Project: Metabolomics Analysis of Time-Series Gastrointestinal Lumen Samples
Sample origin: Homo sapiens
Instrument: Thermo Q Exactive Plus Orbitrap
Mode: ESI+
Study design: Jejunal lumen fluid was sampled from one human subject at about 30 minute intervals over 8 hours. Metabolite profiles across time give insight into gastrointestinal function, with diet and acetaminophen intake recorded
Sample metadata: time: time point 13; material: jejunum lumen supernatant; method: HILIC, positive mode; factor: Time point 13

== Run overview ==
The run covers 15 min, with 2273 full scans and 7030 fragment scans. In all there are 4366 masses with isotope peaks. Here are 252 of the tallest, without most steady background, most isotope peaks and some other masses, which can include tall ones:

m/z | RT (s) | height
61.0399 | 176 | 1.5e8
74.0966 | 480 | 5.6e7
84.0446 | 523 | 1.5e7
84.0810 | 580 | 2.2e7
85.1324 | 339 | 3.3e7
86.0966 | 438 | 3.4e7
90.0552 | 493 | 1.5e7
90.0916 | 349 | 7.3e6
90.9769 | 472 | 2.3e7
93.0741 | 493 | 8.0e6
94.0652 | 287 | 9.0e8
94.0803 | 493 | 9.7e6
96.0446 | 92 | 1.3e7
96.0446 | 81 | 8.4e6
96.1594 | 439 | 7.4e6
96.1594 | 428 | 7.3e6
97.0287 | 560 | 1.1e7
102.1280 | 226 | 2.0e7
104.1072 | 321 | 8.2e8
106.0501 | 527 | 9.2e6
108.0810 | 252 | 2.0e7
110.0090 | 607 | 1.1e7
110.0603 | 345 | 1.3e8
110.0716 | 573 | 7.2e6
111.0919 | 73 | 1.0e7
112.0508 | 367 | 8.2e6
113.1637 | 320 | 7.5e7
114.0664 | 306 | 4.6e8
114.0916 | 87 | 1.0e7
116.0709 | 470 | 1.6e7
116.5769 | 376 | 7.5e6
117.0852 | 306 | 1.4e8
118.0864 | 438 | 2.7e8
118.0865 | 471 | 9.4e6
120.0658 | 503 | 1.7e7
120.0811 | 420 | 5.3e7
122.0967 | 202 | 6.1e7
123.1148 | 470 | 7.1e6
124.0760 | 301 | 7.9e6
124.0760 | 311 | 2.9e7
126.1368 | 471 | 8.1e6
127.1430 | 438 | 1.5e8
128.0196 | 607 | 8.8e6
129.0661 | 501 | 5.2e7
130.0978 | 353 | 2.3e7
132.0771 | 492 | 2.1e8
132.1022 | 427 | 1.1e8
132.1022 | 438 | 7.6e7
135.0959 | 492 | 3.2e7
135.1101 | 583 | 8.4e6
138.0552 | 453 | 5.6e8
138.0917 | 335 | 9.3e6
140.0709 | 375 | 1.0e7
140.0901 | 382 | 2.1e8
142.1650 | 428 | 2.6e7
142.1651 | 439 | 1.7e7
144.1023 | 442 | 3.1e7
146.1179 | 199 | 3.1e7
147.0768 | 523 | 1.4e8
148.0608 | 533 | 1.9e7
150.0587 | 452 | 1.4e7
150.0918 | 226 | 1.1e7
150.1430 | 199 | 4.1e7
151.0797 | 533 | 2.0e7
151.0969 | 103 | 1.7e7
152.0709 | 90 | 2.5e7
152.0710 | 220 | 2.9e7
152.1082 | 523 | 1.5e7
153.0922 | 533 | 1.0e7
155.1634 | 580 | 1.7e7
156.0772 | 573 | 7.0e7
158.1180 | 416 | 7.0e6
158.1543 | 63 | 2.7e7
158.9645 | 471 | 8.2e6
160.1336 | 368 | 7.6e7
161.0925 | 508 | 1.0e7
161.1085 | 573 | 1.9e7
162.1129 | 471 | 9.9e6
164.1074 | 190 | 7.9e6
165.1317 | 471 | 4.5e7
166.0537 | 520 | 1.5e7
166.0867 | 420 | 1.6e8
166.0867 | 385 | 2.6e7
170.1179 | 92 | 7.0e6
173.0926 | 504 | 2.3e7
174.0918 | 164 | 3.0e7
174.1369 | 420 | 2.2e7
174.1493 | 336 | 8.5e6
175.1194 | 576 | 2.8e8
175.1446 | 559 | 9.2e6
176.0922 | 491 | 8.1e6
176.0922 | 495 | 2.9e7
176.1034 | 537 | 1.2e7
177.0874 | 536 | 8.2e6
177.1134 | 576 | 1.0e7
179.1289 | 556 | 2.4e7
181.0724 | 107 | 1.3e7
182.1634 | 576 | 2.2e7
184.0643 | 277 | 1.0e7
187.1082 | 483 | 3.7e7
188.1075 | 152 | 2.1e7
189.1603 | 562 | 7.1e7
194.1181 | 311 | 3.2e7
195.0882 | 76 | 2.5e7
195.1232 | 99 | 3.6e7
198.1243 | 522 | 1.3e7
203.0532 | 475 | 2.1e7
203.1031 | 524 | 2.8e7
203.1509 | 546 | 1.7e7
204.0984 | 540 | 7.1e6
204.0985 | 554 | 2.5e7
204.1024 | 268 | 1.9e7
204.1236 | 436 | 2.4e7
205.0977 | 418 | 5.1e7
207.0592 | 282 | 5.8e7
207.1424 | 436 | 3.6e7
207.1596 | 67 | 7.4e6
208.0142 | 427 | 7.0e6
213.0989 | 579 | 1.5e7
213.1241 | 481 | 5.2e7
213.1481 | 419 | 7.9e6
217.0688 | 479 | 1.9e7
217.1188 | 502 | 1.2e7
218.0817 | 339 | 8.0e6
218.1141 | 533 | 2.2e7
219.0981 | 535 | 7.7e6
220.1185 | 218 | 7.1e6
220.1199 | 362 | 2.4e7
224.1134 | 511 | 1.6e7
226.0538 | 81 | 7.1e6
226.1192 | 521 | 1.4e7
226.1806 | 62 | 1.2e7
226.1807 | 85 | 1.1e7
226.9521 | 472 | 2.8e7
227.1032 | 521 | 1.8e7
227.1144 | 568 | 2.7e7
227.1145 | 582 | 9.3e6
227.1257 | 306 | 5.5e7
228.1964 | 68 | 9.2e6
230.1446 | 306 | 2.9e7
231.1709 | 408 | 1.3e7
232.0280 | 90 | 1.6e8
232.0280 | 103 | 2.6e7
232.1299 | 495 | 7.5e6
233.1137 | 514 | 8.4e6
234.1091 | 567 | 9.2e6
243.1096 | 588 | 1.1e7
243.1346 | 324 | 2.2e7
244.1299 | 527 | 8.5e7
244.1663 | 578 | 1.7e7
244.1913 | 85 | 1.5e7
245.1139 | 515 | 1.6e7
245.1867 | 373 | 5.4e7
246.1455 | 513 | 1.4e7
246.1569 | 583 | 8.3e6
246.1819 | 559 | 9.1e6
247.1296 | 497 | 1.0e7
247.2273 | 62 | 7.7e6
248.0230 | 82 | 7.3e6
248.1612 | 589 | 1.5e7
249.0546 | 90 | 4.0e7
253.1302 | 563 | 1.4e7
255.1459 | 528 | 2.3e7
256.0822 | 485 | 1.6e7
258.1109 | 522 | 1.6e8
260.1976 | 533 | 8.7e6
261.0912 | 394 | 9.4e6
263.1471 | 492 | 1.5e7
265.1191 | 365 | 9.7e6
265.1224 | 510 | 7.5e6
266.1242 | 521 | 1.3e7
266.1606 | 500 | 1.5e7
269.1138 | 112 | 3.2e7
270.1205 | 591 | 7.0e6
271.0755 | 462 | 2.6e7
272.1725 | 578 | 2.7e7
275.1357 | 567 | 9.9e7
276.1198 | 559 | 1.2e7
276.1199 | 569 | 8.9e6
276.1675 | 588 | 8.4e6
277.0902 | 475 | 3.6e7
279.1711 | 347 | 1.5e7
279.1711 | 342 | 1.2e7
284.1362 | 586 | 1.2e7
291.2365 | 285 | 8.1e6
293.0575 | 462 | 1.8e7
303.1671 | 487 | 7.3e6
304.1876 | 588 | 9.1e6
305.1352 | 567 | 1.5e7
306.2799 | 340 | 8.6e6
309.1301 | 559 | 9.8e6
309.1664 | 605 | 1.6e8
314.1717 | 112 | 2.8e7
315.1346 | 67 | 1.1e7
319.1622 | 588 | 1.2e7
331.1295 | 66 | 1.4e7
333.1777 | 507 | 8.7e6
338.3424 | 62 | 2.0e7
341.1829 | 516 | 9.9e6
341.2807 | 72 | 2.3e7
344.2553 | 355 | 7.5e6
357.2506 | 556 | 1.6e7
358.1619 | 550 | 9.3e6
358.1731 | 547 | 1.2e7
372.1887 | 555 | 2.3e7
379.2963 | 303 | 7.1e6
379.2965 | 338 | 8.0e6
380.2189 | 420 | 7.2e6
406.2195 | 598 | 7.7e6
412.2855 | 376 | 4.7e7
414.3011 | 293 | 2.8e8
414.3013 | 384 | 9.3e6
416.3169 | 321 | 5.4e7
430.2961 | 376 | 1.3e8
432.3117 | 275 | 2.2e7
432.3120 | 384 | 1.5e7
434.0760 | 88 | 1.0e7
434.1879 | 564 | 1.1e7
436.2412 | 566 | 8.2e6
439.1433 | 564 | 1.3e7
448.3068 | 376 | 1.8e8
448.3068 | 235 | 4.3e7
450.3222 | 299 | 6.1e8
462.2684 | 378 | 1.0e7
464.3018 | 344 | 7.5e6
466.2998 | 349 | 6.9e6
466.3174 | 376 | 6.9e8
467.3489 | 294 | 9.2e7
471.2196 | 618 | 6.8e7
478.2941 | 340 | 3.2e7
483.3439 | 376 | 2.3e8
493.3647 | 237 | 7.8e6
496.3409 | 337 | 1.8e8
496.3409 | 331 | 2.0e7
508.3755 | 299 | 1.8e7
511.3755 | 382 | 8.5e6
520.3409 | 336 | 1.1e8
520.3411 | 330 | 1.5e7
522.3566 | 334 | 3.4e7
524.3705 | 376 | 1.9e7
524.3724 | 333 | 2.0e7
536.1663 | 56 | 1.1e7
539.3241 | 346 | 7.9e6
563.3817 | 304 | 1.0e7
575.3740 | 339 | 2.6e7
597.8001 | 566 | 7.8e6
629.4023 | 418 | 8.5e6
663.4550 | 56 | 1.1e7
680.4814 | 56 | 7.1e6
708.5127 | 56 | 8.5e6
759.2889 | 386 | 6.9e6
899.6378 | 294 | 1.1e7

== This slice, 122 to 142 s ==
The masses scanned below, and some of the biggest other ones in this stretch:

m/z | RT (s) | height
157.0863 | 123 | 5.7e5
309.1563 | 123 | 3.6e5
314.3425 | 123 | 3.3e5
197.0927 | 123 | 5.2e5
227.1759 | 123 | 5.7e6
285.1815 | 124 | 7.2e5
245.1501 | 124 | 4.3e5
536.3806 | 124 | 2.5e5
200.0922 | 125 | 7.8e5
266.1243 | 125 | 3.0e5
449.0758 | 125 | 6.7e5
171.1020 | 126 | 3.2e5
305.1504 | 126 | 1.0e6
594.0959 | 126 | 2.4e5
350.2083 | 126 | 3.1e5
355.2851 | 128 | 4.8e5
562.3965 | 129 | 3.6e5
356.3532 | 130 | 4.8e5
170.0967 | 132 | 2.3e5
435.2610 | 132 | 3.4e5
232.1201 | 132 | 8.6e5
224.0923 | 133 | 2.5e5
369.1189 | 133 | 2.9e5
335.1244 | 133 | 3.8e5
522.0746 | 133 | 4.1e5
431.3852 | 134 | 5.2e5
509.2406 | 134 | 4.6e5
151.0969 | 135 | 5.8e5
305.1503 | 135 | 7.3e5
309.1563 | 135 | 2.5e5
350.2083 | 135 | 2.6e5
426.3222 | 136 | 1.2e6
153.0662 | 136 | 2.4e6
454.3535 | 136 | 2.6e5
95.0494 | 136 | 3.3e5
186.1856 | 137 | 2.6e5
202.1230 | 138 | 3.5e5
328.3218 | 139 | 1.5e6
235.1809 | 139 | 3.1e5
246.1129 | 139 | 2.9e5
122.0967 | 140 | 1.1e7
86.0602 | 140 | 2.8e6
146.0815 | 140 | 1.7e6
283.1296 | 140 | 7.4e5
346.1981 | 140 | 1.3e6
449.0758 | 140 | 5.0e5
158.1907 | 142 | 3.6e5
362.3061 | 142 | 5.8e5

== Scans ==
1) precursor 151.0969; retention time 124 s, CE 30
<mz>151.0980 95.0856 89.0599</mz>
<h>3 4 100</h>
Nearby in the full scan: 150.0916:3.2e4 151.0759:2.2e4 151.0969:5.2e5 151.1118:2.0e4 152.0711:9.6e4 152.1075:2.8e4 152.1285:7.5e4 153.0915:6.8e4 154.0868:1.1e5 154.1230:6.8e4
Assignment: Likely formula C6H14O4 ([M+H]+, ion C6H15O4+).
Candidates for C6H14O4 [M+H]+, with the chance of each: Triethylene glycol, OCCOCCOCCO 0.41; none of these 0.59
Assigned peaks: m/z 151.0980 C6H15O4+ (precursor); m/z 89.0599 C4H9O2+ (loss of C2H6O2)

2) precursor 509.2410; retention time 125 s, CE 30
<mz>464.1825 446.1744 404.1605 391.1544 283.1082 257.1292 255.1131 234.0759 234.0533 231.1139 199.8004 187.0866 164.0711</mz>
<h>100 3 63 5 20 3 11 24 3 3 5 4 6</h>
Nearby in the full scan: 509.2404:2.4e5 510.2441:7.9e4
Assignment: Tentative composition C27H33N4O6+.
Assigned peaks: m/z 464.1825 C25H26N3O6+ (loss of C2H7N); m/z 404.1605 C23H22N3O4+; m/z 391.1544 C24H23O5+; m/z 283.1082 C16H15N2O3+; m/z 255.1131 C15H15N2O2+; m/z 234.0759 C12H12NO4+; m/z 164.0711 C9H10NO2+

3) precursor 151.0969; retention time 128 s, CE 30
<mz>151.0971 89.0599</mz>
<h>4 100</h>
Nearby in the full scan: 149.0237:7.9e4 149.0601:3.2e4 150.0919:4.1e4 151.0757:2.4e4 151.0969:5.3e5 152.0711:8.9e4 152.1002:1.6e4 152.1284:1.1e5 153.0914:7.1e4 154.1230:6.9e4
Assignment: Likely formula C6H14O4 ([M+H]+, ion C6H15O4+).
Candidates for C6H14O4 [M+H]+, with the chance of each: Triethylene glycol, OCCOCCOCCO 0.41; none of these 0.59
Assigned peaks: m/z 151.0971 C6H15O4+ (precursor); m/z 89.0599 C4H9O2+ (loss of C2H6O2)

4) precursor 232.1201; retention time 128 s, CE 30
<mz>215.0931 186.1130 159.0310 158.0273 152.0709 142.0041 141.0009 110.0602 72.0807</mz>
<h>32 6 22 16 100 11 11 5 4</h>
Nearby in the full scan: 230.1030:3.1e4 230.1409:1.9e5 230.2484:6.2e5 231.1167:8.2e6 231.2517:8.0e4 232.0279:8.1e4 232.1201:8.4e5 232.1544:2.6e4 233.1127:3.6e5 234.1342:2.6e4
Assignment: Neutral losses: NH3 to 215.0931. No confident formula. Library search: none.

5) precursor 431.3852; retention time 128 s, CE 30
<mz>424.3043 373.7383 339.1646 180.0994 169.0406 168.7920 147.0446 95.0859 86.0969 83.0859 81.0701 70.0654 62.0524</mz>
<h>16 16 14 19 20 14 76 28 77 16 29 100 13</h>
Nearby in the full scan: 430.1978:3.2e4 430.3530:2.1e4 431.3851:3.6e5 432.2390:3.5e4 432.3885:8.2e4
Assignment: Tentative composition C24H51N2O4+. A better scan would help confirm this.
Assigned peaks: m/z 95.0859 C7H11+; m/z 86.0969 C5H12N+; m/z 83.0859 C6H11+; m/z 81.0701 C6H9+; m/z 70.0654 C4H8N+

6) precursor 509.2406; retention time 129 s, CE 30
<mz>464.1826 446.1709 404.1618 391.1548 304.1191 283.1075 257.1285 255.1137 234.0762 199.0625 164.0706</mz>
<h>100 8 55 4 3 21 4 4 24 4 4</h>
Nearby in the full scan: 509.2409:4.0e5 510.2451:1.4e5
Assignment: Tentative composition C27H33N4O6+.
Assigned peaks: m/z 464.1826 C25H26N3O6+ (loss of C2H7N); m/z 446.1709 C25H24N3O5+; m/z 404.1618 C23H22N3O4+; m/z 283.1075 C16H15N2O3+; m/z 234.0762 C12H12NO4+; m/z 199.0625 C10H7N4O+; m/z 164.0706 C9H10NO2+

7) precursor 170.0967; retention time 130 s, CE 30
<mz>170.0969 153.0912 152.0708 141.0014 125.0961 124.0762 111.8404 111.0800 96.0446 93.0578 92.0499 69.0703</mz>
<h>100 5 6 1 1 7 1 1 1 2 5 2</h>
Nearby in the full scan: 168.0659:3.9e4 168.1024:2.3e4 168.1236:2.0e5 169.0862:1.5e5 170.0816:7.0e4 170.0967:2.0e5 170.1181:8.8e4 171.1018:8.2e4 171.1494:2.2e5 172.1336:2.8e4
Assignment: Neutral losses: C6H6 to 92.0499. Small ions: 92.0499 C6H6N+. No confident formula. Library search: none.

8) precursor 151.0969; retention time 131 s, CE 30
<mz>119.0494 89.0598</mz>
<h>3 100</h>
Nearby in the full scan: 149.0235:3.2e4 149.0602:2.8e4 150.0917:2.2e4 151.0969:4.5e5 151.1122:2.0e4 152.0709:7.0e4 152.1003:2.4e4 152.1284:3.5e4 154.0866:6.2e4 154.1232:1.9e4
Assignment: Likely Triethylene glycol, OCCOCCOCCO (C6H14O4, [M+H]+). Class: Organooxygen compounds.
Candidates for C6H14O4 [M+H]+, with the chance of each: Triethylene glycol, OCCOCCOCCO 0.79; none of these 0.21
Assigned peaks: m/z 89.0598 C4H9O2+ (piece *CCOCCO)

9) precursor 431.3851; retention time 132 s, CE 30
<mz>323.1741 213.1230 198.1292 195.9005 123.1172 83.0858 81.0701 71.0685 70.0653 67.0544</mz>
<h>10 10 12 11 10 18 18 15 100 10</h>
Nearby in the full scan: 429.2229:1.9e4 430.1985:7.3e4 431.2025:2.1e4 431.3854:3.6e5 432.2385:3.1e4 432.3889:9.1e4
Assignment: Formula candidates: C24H51N2O4+ 0.64. If C24H51N2O4+: assigned ions: 123.1172 C9H15+, 83.0858 C6H11+, 81.0701 C6H9+, 70.0653 C4H8N+, 67.0544 C5H7+. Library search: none.

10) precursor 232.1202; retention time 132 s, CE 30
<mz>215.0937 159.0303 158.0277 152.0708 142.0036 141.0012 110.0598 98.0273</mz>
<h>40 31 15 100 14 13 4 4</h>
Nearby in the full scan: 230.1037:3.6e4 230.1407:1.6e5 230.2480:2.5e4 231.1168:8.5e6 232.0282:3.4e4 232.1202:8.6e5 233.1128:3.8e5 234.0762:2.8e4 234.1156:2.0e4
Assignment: Neutral losses: NH3 to 215.0937. No confident formula. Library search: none.

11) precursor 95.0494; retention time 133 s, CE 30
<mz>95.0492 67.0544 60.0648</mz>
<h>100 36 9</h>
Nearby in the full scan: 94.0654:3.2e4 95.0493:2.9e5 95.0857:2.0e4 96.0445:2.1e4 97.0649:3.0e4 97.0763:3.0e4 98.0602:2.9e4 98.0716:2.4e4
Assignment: The ion is C6H7O+. A better scan would help confirm this.
Assigned peaks: m/z 95.0492 C6H7O+ (precursor); m/z 67.0544 C5H7+ (loss of CO)

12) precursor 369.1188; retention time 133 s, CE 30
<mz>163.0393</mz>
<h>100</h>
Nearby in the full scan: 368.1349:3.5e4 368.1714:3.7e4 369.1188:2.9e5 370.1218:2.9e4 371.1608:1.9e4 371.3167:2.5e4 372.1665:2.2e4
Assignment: Likely formula C17H20O9 ([M+H]+, ion C17H21O9+). Class: Cinnamic acids and derivatives.
Assigned peaks: m/z 163.0393 C9H7O3+

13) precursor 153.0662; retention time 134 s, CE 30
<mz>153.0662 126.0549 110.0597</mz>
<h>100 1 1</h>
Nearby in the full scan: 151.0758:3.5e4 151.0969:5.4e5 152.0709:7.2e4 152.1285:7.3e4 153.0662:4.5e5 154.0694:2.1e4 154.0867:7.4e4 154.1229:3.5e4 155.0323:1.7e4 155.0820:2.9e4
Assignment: Likely formula C7H8N2O2 ([M+H]+, ion C7H9N2O2+).
Assigned peaks: m/z 153.0662 C7H9N2O2+ (precursor); m/z 126.0549 C6H8NO2+ (loss of HCN); m/z 110.0597 C6H8NO+ (loss of HNCO)

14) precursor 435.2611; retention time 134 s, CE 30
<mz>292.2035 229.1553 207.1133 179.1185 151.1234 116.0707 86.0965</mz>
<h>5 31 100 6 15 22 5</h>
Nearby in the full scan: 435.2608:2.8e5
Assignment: Formula candidates: C22H35N4O5+ 0.63. If right, neutral C22H34N4O5, [M+H]+. If C22H35N4O5+: peaks explained: 292.2035 C16H26N3O2+, 229.1553 C11H21N2O3+, 207.1133 C11H15N2O2+, 179.1185 C10H15N2O+, 151.1234 C9H15N2+, 116.0707 C5H10NO2+, 86.0965 C5H12N+. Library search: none.

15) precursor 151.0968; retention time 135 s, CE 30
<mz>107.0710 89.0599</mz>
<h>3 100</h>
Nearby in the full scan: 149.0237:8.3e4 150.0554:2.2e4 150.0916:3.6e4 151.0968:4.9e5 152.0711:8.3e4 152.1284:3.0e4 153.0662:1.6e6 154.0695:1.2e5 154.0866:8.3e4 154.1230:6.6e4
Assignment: Likely formula C6H14O4 ([M+H]+, ion C6H15O4+).
Candidates for C6H14O4 [M+H]+, with the chance of each: Triethylene glycol, OCCOCCOCCO 0.41; none of these 0.59
Assigned peaks: m/z 89.0599 C4H9O2+ (loss of C2H6O2)

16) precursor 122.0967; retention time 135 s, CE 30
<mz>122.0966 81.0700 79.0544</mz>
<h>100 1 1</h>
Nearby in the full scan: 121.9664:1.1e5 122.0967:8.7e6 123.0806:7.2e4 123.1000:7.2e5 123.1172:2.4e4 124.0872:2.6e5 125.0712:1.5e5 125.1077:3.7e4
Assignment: The ion is C8H12N+. A better scan would help confirm this.
Assigned peaks: m/z 122.0966 C8H12N+ (precursor); m/z 81.0700 C6H9+ (loss of C2H3N); m/z 79.0544 C6H7+ (loss of C2H5N)

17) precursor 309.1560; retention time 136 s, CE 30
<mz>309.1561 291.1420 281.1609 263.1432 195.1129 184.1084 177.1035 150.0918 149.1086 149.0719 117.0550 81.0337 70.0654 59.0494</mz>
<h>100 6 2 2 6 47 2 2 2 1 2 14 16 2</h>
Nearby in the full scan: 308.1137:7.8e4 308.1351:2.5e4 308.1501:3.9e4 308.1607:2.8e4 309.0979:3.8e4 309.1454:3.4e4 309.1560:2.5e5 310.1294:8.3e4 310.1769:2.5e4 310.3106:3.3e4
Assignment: Tentative composition C14H21N4O4+.
Candidates for C14H20N4O4 [M+H]+, with the chance of each: O=C1NCC(=O)N2CCCC2C(=O)NCC(=O)N2CCCC12 0.34; O=C1CNC(=O)C2CCCN2C(=O)C2CCCN2C(=O)CN1 (in silico) 0.06; none of these 0.60
Assigned peaks: m/z 309.1561 C14H21N4O4+ (precursor); m/z 195.1129 C10H15N2O2+; m/z 184.1084 C8H14N3O2+; m/z 177.1035 C10H13N2O+; m/z 81.0337 C5H5O+; m/z 70.0654 C4H8N+; m/z 59.0494 C3H7O+

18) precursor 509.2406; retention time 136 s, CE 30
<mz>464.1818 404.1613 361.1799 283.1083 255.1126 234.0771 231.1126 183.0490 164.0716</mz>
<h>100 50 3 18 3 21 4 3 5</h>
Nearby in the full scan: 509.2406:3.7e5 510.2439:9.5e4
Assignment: Tentative composition C27H33N4O6+.
Assigned peaks: m/z 464.1818 C25H26N3O6+ (loss of C2H7N); m/z 404.1613 C23H22N3O4+; m/z 283.1083 C16H15N2O3+; m/z 234.0771 C12H12NO4+; m/z 231.1126 C13H15N2O2+; m/z 164.0716 C9H10NO2+

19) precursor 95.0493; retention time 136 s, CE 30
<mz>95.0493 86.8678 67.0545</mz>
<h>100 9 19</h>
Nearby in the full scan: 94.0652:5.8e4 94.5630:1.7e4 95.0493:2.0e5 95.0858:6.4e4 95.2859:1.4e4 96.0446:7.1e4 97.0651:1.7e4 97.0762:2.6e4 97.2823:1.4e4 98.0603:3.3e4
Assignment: The ion is C6H7O+. A better scan would help confirm this.
Candidates for C6H6O [M+H]+, with the chance of each: Phenol, Oc1ccccc1 0.45; bicyclo[2.2.0]hex-5-en-2-one, O=C1CC2C=CC12 0.08; tricyclo[3.1.0.02,6]hexan-3-one, O=C1CC2C3C1C23 0.06; none of these 0.41
Assigned peaks: m/z 95.0493 C6H7O+ (precursor); m/z 67.0545 C5H7+ (loss of CO)

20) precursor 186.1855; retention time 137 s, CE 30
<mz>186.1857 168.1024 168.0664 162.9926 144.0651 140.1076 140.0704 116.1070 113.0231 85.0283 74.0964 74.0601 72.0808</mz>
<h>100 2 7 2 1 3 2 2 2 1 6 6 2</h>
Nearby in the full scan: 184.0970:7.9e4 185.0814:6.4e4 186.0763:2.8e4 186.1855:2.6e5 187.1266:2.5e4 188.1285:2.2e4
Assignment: Small ions: 116.1070 C6H14NO+, 74.0964 C4H12N+, 74.0601 C3H8NO+, 72.0808 C4H10N+. No confident formula. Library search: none.

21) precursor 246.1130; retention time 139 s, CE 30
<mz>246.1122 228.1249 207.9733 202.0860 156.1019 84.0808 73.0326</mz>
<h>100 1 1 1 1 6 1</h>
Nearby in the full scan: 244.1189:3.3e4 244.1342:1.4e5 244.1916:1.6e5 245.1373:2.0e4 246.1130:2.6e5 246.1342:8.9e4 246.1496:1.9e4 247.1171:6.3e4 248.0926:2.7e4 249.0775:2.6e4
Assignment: Tentative composition C14H16NO3+.
Assigned peaks: m/z 246.1122 C14H16NO3+ (precursor); m/z 202.0860 C12H12NO2+ (loss of C2H4O); m/z 84.0808 C5H10N+

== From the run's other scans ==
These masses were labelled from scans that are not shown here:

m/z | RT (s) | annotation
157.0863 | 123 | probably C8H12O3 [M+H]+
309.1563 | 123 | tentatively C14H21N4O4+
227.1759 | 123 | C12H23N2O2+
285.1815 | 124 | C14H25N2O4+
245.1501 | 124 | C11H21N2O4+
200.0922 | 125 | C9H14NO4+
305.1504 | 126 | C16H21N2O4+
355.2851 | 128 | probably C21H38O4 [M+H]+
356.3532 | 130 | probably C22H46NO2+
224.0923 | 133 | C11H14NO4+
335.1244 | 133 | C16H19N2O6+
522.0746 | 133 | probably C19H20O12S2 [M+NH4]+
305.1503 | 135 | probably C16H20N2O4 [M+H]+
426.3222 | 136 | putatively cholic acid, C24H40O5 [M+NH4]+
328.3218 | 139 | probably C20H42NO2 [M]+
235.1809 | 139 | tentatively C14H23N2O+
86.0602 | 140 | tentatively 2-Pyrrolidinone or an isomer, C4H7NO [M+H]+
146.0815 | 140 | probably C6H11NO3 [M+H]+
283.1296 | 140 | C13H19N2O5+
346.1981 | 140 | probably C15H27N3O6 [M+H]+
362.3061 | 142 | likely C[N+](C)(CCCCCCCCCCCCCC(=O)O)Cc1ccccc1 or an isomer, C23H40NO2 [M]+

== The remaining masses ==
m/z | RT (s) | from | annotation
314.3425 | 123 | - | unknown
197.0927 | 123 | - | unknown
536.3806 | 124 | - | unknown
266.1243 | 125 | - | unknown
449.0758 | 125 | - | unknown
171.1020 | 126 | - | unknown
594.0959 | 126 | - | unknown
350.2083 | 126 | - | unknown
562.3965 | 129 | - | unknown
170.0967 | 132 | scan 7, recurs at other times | unknown (perhaps background, or a peak's tail)
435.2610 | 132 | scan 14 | unknown
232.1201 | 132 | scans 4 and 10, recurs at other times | unknown (perhaps background, or a peak's tail)
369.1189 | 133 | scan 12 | probably C17H20O9 [M+H]+
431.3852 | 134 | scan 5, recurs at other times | tentatively C24H51N2O4+ (perhaps background, or a peak's tail)
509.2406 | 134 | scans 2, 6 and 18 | tentatively C27H33N4O6+
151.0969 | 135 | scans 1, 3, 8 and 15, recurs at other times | likely Triethylene glycol, C6H14O4 [M+H]+, usually a lab contaminant (perhaps background, or a peak's tail)
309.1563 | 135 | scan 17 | tentatively C14H21N4O4+
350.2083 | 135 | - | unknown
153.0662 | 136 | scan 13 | probably C7H8N2O2 [M+H]+
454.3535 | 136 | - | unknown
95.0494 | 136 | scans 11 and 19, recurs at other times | probably C6H7O+ (perhaps background, or a peak's tail)
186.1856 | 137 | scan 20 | unknown
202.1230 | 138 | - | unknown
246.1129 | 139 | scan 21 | tentatively C14H16NO3+
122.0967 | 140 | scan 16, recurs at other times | probably C8H12N+ (perhaps background, or a peak's tail)
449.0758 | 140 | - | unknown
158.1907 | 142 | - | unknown